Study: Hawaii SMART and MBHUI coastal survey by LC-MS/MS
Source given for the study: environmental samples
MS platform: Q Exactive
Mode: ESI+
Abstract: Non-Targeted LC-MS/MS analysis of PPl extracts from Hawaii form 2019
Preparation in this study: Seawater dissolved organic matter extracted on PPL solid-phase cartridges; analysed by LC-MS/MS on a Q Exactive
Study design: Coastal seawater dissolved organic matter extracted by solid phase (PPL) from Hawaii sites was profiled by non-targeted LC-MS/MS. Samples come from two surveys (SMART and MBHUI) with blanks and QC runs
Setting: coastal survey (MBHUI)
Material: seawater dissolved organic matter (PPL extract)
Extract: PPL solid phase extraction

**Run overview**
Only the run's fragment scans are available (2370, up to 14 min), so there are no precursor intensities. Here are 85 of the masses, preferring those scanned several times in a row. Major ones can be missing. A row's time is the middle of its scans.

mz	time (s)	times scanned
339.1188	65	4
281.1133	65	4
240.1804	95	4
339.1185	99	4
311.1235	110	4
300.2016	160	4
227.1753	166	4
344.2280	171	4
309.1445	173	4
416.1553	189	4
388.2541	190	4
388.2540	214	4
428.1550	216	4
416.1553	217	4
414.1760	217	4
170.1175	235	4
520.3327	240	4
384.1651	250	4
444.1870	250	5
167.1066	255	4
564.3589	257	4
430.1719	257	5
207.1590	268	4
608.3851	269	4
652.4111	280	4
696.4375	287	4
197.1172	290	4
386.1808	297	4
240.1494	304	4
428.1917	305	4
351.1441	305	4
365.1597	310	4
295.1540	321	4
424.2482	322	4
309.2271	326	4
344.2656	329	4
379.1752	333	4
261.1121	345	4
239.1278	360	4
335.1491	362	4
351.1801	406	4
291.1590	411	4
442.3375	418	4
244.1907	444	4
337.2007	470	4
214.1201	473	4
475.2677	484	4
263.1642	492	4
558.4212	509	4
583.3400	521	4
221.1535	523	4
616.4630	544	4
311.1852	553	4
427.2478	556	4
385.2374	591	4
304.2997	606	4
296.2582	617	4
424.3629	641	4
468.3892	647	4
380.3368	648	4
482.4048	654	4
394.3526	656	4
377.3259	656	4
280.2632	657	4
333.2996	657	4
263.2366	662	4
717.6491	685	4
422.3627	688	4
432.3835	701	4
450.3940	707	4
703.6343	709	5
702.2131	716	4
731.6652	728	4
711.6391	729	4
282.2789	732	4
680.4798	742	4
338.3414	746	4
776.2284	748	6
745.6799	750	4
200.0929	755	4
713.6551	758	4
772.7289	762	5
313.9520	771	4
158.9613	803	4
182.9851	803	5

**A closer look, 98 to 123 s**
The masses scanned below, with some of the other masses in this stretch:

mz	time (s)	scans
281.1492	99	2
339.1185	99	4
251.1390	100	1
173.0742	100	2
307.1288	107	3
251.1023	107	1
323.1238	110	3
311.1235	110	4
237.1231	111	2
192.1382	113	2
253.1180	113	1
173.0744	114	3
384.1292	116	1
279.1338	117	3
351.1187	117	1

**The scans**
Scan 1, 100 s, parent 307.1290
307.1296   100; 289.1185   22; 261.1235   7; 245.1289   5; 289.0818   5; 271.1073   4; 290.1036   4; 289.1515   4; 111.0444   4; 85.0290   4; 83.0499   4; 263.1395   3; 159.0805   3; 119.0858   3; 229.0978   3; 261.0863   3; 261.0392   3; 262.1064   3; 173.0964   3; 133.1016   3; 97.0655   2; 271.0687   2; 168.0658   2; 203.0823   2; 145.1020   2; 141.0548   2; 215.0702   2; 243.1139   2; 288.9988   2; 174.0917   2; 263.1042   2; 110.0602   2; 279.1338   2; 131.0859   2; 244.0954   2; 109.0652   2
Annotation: Composition C15H19N2O5+; not identified further. (p = 1.00).
Assigned peaks: 83.0499 C5H7O+ | 85.0290 C4H5O2+ | 97.0655 C6H9O+ | 109.0652 C7H9O+ | 110.0602 C6H8NO+ | 111.0444 C6H7O2+ | 119.0858 C9H11+ | 131.0859 C10H11+ | 141.0548 C7H9O3+ | 159.0805 C11H11O+ | 168.0658 C8H10NO3+ | 173.0964 C12H13O+ | 174.0917 C11H12NO+ | 203.0823 C11H11N2O2+ | 215.0702 C13H11O3+ (C2H8N2O2 lost) | 229.0978 C13H13N2O2+ (C2H6O3 lost) | 243.1139 C14H15N2O2+ (CH2O2 + H2O lost) | 245.1289 C14H17N2O2+ (CH2O3 lost) | 261.1235 C14H17N2O3+ (CH2O2 lost) | 263.1042 C13H15N2O4+ (C2H4O lost) | 263.1395 C14H19N2O3+ (CO2 lost) | 271.1073 C15H15N2O3+ (2 H2O lost) | 279.1338 C14H19N2O4+ (CO lost) | 289.1185 C15H17N2O4+ (H2O lost) | 290.1036 C15H16NO5+ (NH3 lost) | 307.1296 C15H19N2O5+ precursor

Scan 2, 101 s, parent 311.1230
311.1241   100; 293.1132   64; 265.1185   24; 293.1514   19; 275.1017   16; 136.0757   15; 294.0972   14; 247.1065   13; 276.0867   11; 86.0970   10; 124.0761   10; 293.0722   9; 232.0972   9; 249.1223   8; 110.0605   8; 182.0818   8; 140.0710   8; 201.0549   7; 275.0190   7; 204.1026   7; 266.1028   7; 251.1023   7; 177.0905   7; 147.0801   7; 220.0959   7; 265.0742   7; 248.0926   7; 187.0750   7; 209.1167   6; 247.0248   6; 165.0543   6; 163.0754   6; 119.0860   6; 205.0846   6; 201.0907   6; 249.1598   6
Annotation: Ion formula probably C14H19N2O6+. (p = 0.80).
Assigned peaks: 86.0970 C5H12N+ | 110.0605 C6H8NO+ | 119.0860 C9H11+ | 124.0761 C7H10NO+ | 136.0757 C8H10NO+ | 140.0710 C7H10NO2+ | 147.0801 C10H11O+ | 163.0754 C10H11O2+ | 165.0543 C9H9O3+ | 177.0905 C11H13O2+ | 182.0818 C9H12NO3+ | 187.0750 C12H11O2+ | 201.0549 C12H9O3+ | 201.0907 C13H13O2+ | 204.1026 C12H14NO2+ | 209.1167 C12H17O3+ | 232.0972 C13H14NO3+ (CH5NO3 lost) | 248.0926 C13H14NO4+ (CH5NO2 lost) | 251.1023 C12H15N2O4+ (C2H4O2 lost) | 265.1185 C13H17N2O4+ (CH2O2 lost) | 266.1028 C13H16NO5+ (CH3NO lost) | 276.0867 C14H14NO5+ (H2O + NH3 lost) | 293.1132 C14H17N2O5+ (H2O lost) | 294.0972 C14H16NO6+ (NH3 lost) | 311.1241 C14H19N2O6+ precursor

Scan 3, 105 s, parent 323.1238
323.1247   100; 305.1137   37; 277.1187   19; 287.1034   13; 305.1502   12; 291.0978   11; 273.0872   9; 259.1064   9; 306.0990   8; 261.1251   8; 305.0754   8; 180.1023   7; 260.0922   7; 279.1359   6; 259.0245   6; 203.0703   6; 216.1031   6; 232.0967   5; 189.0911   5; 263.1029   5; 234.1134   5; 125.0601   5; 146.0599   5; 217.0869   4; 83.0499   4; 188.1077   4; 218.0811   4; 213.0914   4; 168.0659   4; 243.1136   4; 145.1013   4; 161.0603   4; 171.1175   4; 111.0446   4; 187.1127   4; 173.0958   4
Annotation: Composition C15H19N2O6+; not identified further. (p = 0.99).
Assigned peaks: 83.0499 C5H7O+ | 111.0446 C6H7O2+ | 125.0601 C7H9O2+ | 146.0599 C9H8NO+ | 161.0603 C10H9O2+ | 168.0659 C8H10NO3+ | 171.1175 C13H15+ | 173.0958 C12H13O+ | 180.1023 C10H14NO2+ | 187.1127 C13H15O+ | 188.1077 C12H14NO+ | 189.0911 C12H13O2+ | 203.0703 C12H11O3+ | 213.0914 C14H13O2+ | 216.1031 C13H14NO2+ | 217.0869 C13H13O3+ | 218.0811 C12H12NO3+ | 232.0967 C13H14NO3+ (C2H5NO3 lost) | 234.1134 C13H16NO3+ (C2H3NO3 lost) | 243.1136 C14H15N2O2+ (CH4O4 lost) | 259.1064 C11H17NO6+• | 260.0922 C14H14NO4+ (CH5NO2 lost) | 263.1029 C13H15N2O4+ (C2H4O2 lost) | 273.0872 C14H13N2O4+ | 277.1187 C14H17N2O4+ (CH2O2 lost) | 287.1034 C15H15N2O4+ (2 H2O lost) | 291.0978 C14H15N2O5+ (CH4O lost) | 305.1137 C15H17N2O5+ (H2O lost) | 323.1247 C15H19N2O6+ precursor

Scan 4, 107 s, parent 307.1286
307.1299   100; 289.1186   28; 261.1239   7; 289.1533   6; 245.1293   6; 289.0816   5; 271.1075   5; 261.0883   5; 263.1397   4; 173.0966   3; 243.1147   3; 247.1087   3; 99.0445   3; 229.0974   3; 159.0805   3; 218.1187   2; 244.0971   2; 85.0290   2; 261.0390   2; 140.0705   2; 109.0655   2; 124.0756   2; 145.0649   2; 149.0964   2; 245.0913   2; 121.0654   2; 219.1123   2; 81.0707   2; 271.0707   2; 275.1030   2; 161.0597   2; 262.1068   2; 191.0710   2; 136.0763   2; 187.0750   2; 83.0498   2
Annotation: Composition C15H19N2O5+; not identified further. (p = 1.00).
Assigned peaks: 81.0707 C6H9+ | 83.0498 C5H7O+ | 85.0290 C4H5O2+ | 99.0445 C5H7O2+ | 109.0655 C7H9O+ | 121.0654 C8H9O+ | 124.0756 C7H10NO+ | 136.0763 C8H10NO+ | 140.0705 C7H10NO2+ | 145.0649 C10H9O+ | 149.0964 C10H13O+ | 159.0805 C11H11O+ | 161.0597 C10H9O2+ | 173.0966 C12H13O+ | 187.0750 C12H11O2+ | 191.0710 C11H11O3+ | 218.1187 C13H16NO2+ (C2H3NO3 lost) | 219.1123 C12H15N2O2+ (C3H4O3 lost) | 229.0974 C13H13N2O2+ (C2H6O3 lost) | 244.0971 C14H14NO3+ (CH5NO2 lost) | 245.1293 C14H17N2O2+ (CH2O3 lost) | 247.1087 C13H15N2O3+ (C2H4O2 lost) | 261.0883 C13H13N2O4+ (C2H6O lost) | 261.1239 C14H17N2O3+ (CH2O2 lost) | 263.1397 C14H19N2O3+ (CO2 lost) | 271.1075 C15H15N2O3+ (2 H2O lost) | 275.1030 C14H15N2O4+ (CH4O lost) | 289.1186 C15H17N2O4+ (H2O lost) | 307.1299 C15H19N2O5+ precursor

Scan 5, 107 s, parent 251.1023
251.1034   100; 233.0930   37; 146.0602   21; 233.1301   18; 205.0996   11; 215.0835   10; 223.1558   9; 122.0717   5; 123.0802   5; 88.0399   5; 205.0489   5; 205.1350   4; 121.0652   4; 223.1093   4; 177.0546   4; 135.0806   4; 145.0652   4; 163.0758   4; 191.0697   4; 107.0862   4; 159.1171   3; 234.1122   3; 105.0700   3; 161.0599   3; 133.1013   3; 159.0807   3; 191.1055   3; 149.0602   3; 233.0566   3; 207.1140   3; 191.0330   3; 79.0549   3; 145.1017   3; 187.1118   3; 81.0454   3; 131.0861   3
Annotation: Composition C12H15N2O4+; not identified further. (p = 0.93).
Assigned peaks: 79.0549 C6H7+ | 81.0454 C4H5N2+ | 88.0399 C3H6NO2+ | 105.0700 C8H9+ | 107.0862 C8H11+ | 121.0652 C8H9O+ | 123.0802 C8H11O+ | 131.0861 C10H11+ | 135.0806 C9H11O+ | 145.0652 C10H9O+ | 146.0602 C9H8NO+ | 149.0602 C9H9O2+ | 159.0807 C11H11O+ (CH4N2O3 lost) | 161.0599 C10H9O2+ (C2H6N2O2 lost) | 163.0758 C10H11O2+ (C2H4N2O2 lost) | 177.0546 C10H9O3+ (C2H6N2O lost) | 191.0697 C11H11O3+ (CH4N2O lost) | 207.1140 C11H15N2O2+ (CO2 lost) | 233.0930 C12H13N2O3+ (H2O lost) | 251.1034 C12H15N2O4+ precursor

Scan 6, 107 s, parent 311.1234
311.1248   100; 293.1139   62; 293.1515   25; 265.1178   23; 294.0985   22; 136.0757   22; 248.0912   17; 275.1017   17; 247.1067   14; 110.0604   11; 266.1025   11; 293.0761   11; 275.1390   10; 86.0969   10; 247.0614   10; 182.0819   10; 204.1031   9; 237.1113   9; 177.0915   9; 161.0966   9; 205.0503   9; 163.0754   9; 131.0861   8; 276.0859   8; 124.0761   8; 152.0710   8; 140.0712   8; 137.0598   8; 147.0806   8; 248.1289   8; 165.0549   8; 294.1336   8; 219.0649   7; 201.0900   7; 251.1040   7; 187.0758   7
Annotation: Composition C14H19N2O6+; not identified further. (p = 1.00).
Assigned peaks: 86.0969 C5H12N+ | 110.0604 C6H8NO+ | 124.0761 C7H10NO+ | 131.0861 C10H11+ | 136.0757 C8H10NO+ | 137.0598 C8H9O2+ | 140.0712 C7H10NO2+ | 147.0806 C10H11O+ | 152.0710 C8H10NO2+ | 161.0966 C11H13O+ | 163.0754 C10H11O2+ | 165.0549 C9H9O3+ | 177.0915 C11H13O2+ | 182.0819 C9H12NO3+ | 187.0758 C12H11O2+ | 204.1031 C12H14NO2+ | 205.0503 C11H9O4+ | 219.0649 C12H11O4+ (C2H8N2O2 lost) | 247.0614 C13H11O5+ | 251.1040 C12H15N2O4+ (C2H4O2 lost) | 266.1025 C13H16NO5+ (CH3NO lost) | 293.1139 C14H17N2O5+ (H2O lost) | 294.0985 C14H16NO6+ (NH3 lost) | 311.1248 C14H19N2O6+ precursor

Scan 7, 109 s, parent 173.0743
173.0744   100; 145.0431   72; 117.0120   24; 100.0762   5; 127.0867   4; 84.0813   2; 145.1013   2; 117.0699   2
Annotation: Likely formula C7H12N2OS ([M+H]+, ion C7H13N2OS+). (p = 0.93).
Assigned peaks: 100.0762 C5H10NO+ (C2H3NS lost) | 117.0120 C3H5N2OS+ (C4H8 lost) | 127.0867 C6H11N2O+ (CH2S lost) | 145.0431 C5H9N2OS+ (C2H4 lost) | 173.0744 C7H13N2OS+ precursor

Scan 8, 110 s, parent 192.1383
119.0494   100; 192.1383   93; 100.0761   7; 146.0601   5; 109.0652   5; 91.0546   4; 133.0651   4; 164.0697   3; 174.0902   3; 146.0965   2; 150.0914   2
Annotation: Composition C12H18NO+; not identified further. (p = 1.00).
Assigned peaks: 91.0546 C7H7+ | 100.0761 C5H10NO+ (C7H8 lost) | 109.0652 C7H9O+ (C5H9N lost) | 119.0494 C8H7O+ (C4H11N lost) | 192.1383 C12H18NO+ precursor

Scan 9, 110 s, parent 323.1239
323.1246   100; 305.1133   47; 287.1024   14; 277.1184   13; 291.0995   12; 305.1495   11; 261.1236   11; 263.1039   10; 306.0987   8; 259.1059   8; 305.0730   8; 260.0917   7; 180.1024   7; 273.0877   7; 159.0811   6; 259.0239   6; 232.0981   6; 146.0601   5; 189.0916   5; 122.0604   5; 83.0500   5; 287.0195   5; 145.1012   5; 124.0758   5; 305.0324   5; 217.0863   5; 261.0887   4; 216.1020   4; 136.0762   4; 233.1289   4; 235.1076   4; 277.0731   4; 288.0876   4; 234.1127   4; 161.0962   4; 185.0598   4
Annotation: Ion formula probably C15H19N2O6+. (p = 0.84).
Assigned peaks: 83.0500 C5H7O+ | 122.0604 C7H8NO+ | 124.0758 C7H10NO+ | 136.0762 C8H10NO+ | 146.0601 C9H8NO+ | 159.0811 C11H11O+ | 161.0962 C11H13O+ | 180.1024 C10H14NO2+ | 185.0598 C12H9O2+ | 189.0916 C12H13O2+ | 216.1020 C13H14NO2+ | 217.0863 C13H13O3+ | 232.0981 C13H14NO3+ (C2H5NO3 lost) | 233.1289 C13H17N2O2+ (C2H2O4 lost) | 234.1127 C13H16NO3+ (C2H3NO3 lost) | 235.1076 C12H15N2O3+ (C3H4O3 lost) | 259.1059 C11H17NO6+• | 260.0917 C14H14NO4+ (CH5NO2 lost) | 261.1236 C14H17N2O3+ (CH2O3 lost) | 263.1039 C13H15N2O4+ (C2H4O2 lost) | 273.0877 C14H13N2O4+ | 277.1184 C14H17N2O4+ (CH2O2 lost) | 287.1024 C15H15N2O4+ (2 H2O lost) | 288.0876 C15H14NO5+ (H2O + NH3 lost) | 305.1133 C15H17N2O5+ (H2O lost) | 306.0987 C15H16NO6+ (NH3 lost) | 323.1246 C15H19N2O6+ precursor

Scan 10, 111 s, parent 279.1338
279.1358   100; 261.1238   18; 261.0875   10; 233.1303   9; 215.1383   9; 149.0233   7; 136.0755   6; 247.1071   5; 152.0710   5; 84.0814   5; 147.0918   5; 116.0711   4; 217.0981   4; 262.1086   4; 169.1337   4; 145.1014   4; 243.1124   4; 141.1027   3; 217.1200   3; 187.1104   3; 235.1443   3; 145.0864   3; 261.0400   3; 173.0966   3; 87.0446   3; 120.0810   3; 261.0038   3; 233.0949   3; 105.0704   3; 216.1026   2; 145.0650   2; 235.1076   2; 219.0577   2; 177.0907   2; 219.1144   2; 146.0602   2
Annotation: Composition C14H19N2O4+; not identified further. (p = 0.97).
Assigned peaks: 84.0814 C5H10N+ | 87.0446 C4H7O2+ | 105.0704 C8H9+ | 116.0711 C5H10NO2+ | 120.0810 C8H10N+ | 136.0755 C8H10NO+ | 141.1027 C7H13N2O+ | 145.0650 C10H9O+ | 146.0602 C9H8NO+ | 147.0918 C9H11N2+ | 149.0233 C8H5O3+ | 152.0710 C8H10NO2+ | 173.0966 C12H13O+ | 177.0907 C11H13O2+ | 216.1026 C13H14NO2+ (CH5NO2 lost) | 217.0981 C12H13N2O2+ (C2H6O2 lost) | 235.1076 C12H15N2O3+ (C2H4O lost) | 235.1443 C13H19N2O2+ (CO2 lost) | 243.1124 C14H15N2O2+ (2 H2O lost) | 261.1238 C14H17N2O3+ (H2O lost) | 262.1086 C14H16NO4+ (NH3 lost) | 279.1358 C14H19N2O4+ precursor

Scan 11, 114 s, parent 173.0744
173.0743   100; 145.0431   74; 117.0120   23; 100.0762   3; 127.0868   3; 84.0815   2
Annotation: Composition C7H13N2OS+; not identified further. (p = 1.00).
Assigned peaks: 117.0120 C3H5N2OS+ (C4H8 lost) | 145.0431 C5H9N2OS+ (C2H4 lost) | 173.0743 C7H13N2OS+ precursor

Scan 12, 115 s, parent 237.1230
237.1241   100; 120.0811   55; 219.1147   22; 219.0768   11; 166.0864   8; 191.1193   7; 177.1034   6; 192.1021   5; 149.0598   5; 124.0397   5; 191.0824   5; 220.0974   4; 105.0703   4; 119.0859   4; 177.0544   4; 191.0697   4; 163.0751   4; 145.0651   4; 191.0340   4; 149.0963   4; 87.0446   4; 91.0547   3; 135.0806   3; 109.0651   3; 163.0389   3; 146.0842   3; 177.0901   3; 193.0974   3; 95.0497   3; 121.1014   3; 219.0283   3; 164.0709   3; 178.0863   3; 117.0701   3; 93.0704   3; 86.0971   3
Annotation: [M+H]+ of C12H16N2O3; a weak lead is Ala-phe, CC(N)C(=O)NC(Cc1ccccc1)C(=O)O or something close to it. (p = 0.50).
Assigned peaks: 86.0971 C5H12N+ | 87.0446 C4H7O2+ | 91.0547 C7H7+ | 93.0704 C7H9+ | 95.0497 C6H7O+ | 105.0703 C8H9+ | 109.0651 C7H9O+ | 117.0701 C9H9+ | 119.0859 C9H11+ | 120.0811 C8H10N+ | 124.0397 C6H6NO2+ | 135.0806 C9H11O+ | 145.0651 C10H9O+ (C2H8N2O2 lost) | 149.0598 C9H9O2+ (C3H8N2O lost) | 149.0963 C10H13O+ (C2H4N2O2 lost) | 163.0389 C9H7O3+ (C3H10N2 lost) | 163.0751 C10H11O2+ (C2H6N2O lost) | 164.0709 C9H10NO2+ (C3H7NO lost) | 166.0864 C9H12NO2+ (C3H5NO lost) | 177.0544 C10H9O3+ (C2H8N2 lost) | 177.1034 C10H13N2O+ (C2H4O2 lost) | 178.0863 C10H12NO2+ (C2H5NO lost) | 191.0824 C10H11N2O2+ (C2H6O lost) | 192.1021 C11H14NO2+ (CH3NO lost) | 193.0974 C10H13N2O2+ (C2H4O lost) | 220.0974 C12H14NO3+ (NH3 lost) | 237.1241 C12H17N2O3+ precursor

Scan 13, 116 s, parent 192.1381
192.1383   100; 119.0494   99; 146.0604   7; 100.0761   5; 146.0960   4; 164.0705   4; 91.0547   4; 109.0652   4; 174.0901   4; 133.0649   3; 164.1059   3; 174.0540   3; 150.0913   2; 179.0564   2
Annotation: Composition C12H18NO+; not identified further. (p = 1.00).
Assigned peaks: 100.0761 C5H10NO+ (C7H8 lost) | 119.0494 C8H7O+ (C4H11N lost) | 146.0960 C10H12N+ (C2H6O lost) | 192.1383 C12H18NO+ precursor

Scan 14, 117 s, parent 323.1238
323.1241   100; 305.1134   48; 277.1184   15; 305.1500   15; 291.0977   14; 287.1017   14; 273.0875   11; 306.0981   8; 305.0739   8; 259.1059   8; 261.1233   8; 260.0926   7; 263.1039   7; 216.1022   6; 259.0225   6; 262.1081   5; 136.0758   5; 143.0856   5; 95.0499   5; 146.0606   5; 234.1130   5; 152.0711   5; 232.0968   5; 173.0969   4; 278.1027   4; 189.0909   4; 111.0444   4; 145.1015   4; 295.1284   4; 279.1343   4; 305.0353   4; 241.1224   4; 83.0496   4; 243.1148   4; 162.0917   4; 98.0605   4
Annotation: Composition C15H19N2O6+; not identified further. (p = 0.99).
Assigned peaks: 83.0496 C5H7O+ | 95.0499 C6H7O+ | 98.0605 C5H8NO+ | 111.0444 C6H7O2+ | 136.0758 C8H10NO+ | 143.0856 C11H11+ | 146.0606 C9H8NO+ | 152.0711 C8H10NO2+ | 162.0917 C10H12NO+ | 173.0969 C12H13O+ | 189.0909 C12H13O2+ | 216.1022 C13H14NO2+ | 232.0968 C13H14NO3+ (C2H5NO3 lost) | 234.1130 C13H16NO3+ (C2H3NO3 lost) | 259.1059 C11H17NO6+• | 260.0926 C14H14NO4+ (CH5NO2 lost) | 261.1233 C14H17N2O3+ (CH2O3 lost) | 262.1081 C14H16NO4+ (CH3NO2 lost) | 263.1039 C13H15N2O4+ (C2H4O2 lost) | 273.0875 C14H13N2O4+ | 277.1184 C14H17N2O4+ (CH2O2 lost) | 278.1027 C14H16NO5+ (CH3NO lost) | 279.1343 C14H19N2O4+ (CO2 lost) | 291.0977 C14H15N2O5+ (CH4O lost) | 305.1134 C15H17N2O5+ (H2O lost) | 306.0981 C15H16NO6+ (NH3 lost) | 323.1241 C15H19N2O6+ precursor

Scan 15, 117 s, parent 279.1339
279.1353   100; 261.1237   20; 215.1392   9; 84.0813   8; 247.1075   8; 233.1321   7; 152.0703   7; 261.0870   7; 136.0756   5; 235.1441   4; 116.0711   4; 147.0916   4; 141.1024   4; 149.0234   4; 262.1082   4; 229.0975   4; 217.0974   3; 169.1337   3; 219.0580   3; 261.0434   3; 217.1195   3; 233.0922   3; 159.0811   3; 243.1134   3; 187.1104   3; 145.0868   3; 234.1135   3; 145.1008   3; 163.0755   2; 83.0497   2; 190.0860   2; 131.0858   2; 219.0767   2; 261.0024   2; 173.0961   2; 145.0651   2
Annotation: Likely formula C14H18N2O4 ([M+H]+, ion C14H19N2O4+). (p = 0.83).
Assigned peaks: 83.0497 C5H7O+ | 84.0813 C5H10N+ | 116.0711 C5H10NO2+ | 131.0858 C10H11+ | 136.0756 C8H10NO+ | 141.1024 C7H13N2O+ | 145.0651 C10H9O+ | 147.0916 C9H11N2+ | 149.0234 C8H5O3+ | 152.0703 C8H10NO2+ | 159.0811 C11H11O+ | 163.0755 C10H11O2+ | 173.0961 C12H13O+ | 190.0860 C11H12NO2+ (C3H7NO2 lost) | 217.0974 C12H13N2O2+ (C2H6O2 lost) | 219.0767 C11H11N2O3+ (C3H8O lost) | 229.0975 C13H13N2O2+ | 233.0922 C12H13N2O3+ (C2H6O lost) | 234.1135 C13H16NO3+ (CH3NO lost) | 235.1441 C13H19N2O2+ (CO2 lost) | 243.1134 C14H15N2O2+ (2 H2O lost) | 247.1075 C13H15N2O3+ (CH4O lost) | 261.1237 C14H17N2O3+ (H2O lost) | 262.1082 C14H16NO4+ (NH3 lost) | 279.1353 C14H19N2O4+ precursor

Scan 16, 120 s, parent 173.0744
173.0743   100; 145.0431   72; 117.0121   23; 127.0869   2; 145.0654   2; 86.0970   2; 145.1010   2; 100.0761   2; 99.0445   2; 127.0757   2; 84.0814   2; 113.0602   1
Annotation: Likely formula C7H12N2OS ([M+H]+, ion C7H13N2OS+). (p = 0.93).
Assigned peaks: 117.0121 C3H5N2OS+ (C4H8 lost) | 145.0431 C5H9N2OS+ (C2H4 lost) | 173.0743 C7H13N2OS+ precursor

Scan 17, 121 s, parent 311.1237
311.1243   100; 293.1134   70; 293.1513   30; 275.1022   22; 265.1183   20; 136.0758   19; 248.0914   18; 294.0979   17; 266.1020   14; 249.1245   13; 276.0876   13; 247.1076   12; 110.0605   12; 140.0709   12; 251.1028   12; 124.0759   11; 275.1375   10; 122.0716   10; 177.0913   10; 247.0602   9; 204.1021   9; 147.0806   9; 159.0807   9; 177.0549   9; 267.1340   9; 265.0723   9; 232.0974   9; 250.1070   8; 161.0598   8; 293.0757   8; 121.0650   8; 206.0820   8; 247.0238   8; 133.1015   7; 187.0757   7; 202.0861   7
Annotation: Composition C14H19N2O6+; not identified further. (p = 1.00).
Assigned peaks: 110.0605 C6H8NO+ | 121.0650 C8H9O+ | 124.0759 C7H10NO+ | 136.0758 C8H10NO+ | 140.0709 C7H10NO2+ | 147.0806 C10H11O+ | 159.0807 C11H11O+ | 161.0598 C10H9O2+ | 177.0549 C10H9O3+ | 177.0913 C11H13O2+ | 187.0757 C12H11O2+ | 202.0861 C12H12NO2+ | 204.1021 C12H14NO2+ | 206.0820 C11H12NO3+ | 232.0974 C13H14NO3+ (CH5NO3 lost) | 247.0602 C13H11O5+ | 247.1076 C13H15N2O3+ (CH2O2 + H2O lost) | 248.0914 C13H14NO4+ (CH5NO2 lost) | 249.1245 C13H17N2O3+ (CH2O3 lost) | 250.1070 C13H16NO4+ (CH3NO2 lost) | 251.1028 C12H15N2O4+ (C2H4O2 lost) | 265.1183 C13H17N2O4+ (CH2O2 lost) | 266.1020 C13H16NO5+ (CH3NO lost) | 267.1340 C13H19N2O4+ (CO2 lost) | 276.0876 C14H14NO5+ (H2O + NH3 lost) | 293.1134 C14H17N2O5+ (H2O lost) | 294.0979 C14H16NO6+ (NH3 lost) | 311.1243 C14H19N2O6+ precursor

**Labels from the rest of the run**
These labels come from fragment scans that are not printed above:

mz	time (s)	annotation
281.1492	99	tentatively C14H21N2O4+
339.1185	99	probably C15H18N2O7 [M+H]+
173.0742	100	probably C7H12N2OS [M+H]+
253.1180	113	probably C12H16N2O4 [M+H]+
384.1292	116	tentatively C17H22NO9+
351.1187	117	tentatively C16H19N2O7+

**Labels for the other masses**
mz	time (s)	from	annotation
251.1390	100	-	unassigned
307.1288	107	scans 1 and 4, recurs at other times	C15H19N2O5+ (perhaps background, or a peak's tail)
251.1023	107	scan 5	C12H15N2O4+
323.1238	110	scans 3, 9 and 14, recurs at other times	C15H19N2O6+ (perhaps background, or a peak's tail)
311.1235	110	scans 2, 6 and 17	tentatively C14H19N2O6+
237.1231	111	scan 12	tentatively Ala-phe or an isomer, C12H16N2O3 [M+H]+
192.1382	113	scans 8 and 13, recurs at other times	C12H18NO+ (perhaps background, or a peak's tail)
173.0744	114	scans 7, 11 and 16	probably C7H12N2OS [M+H]+
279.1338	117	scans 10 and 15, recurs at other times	probably C14H18N2O4 [M+H]+ (perhaps background, or a peak's tail)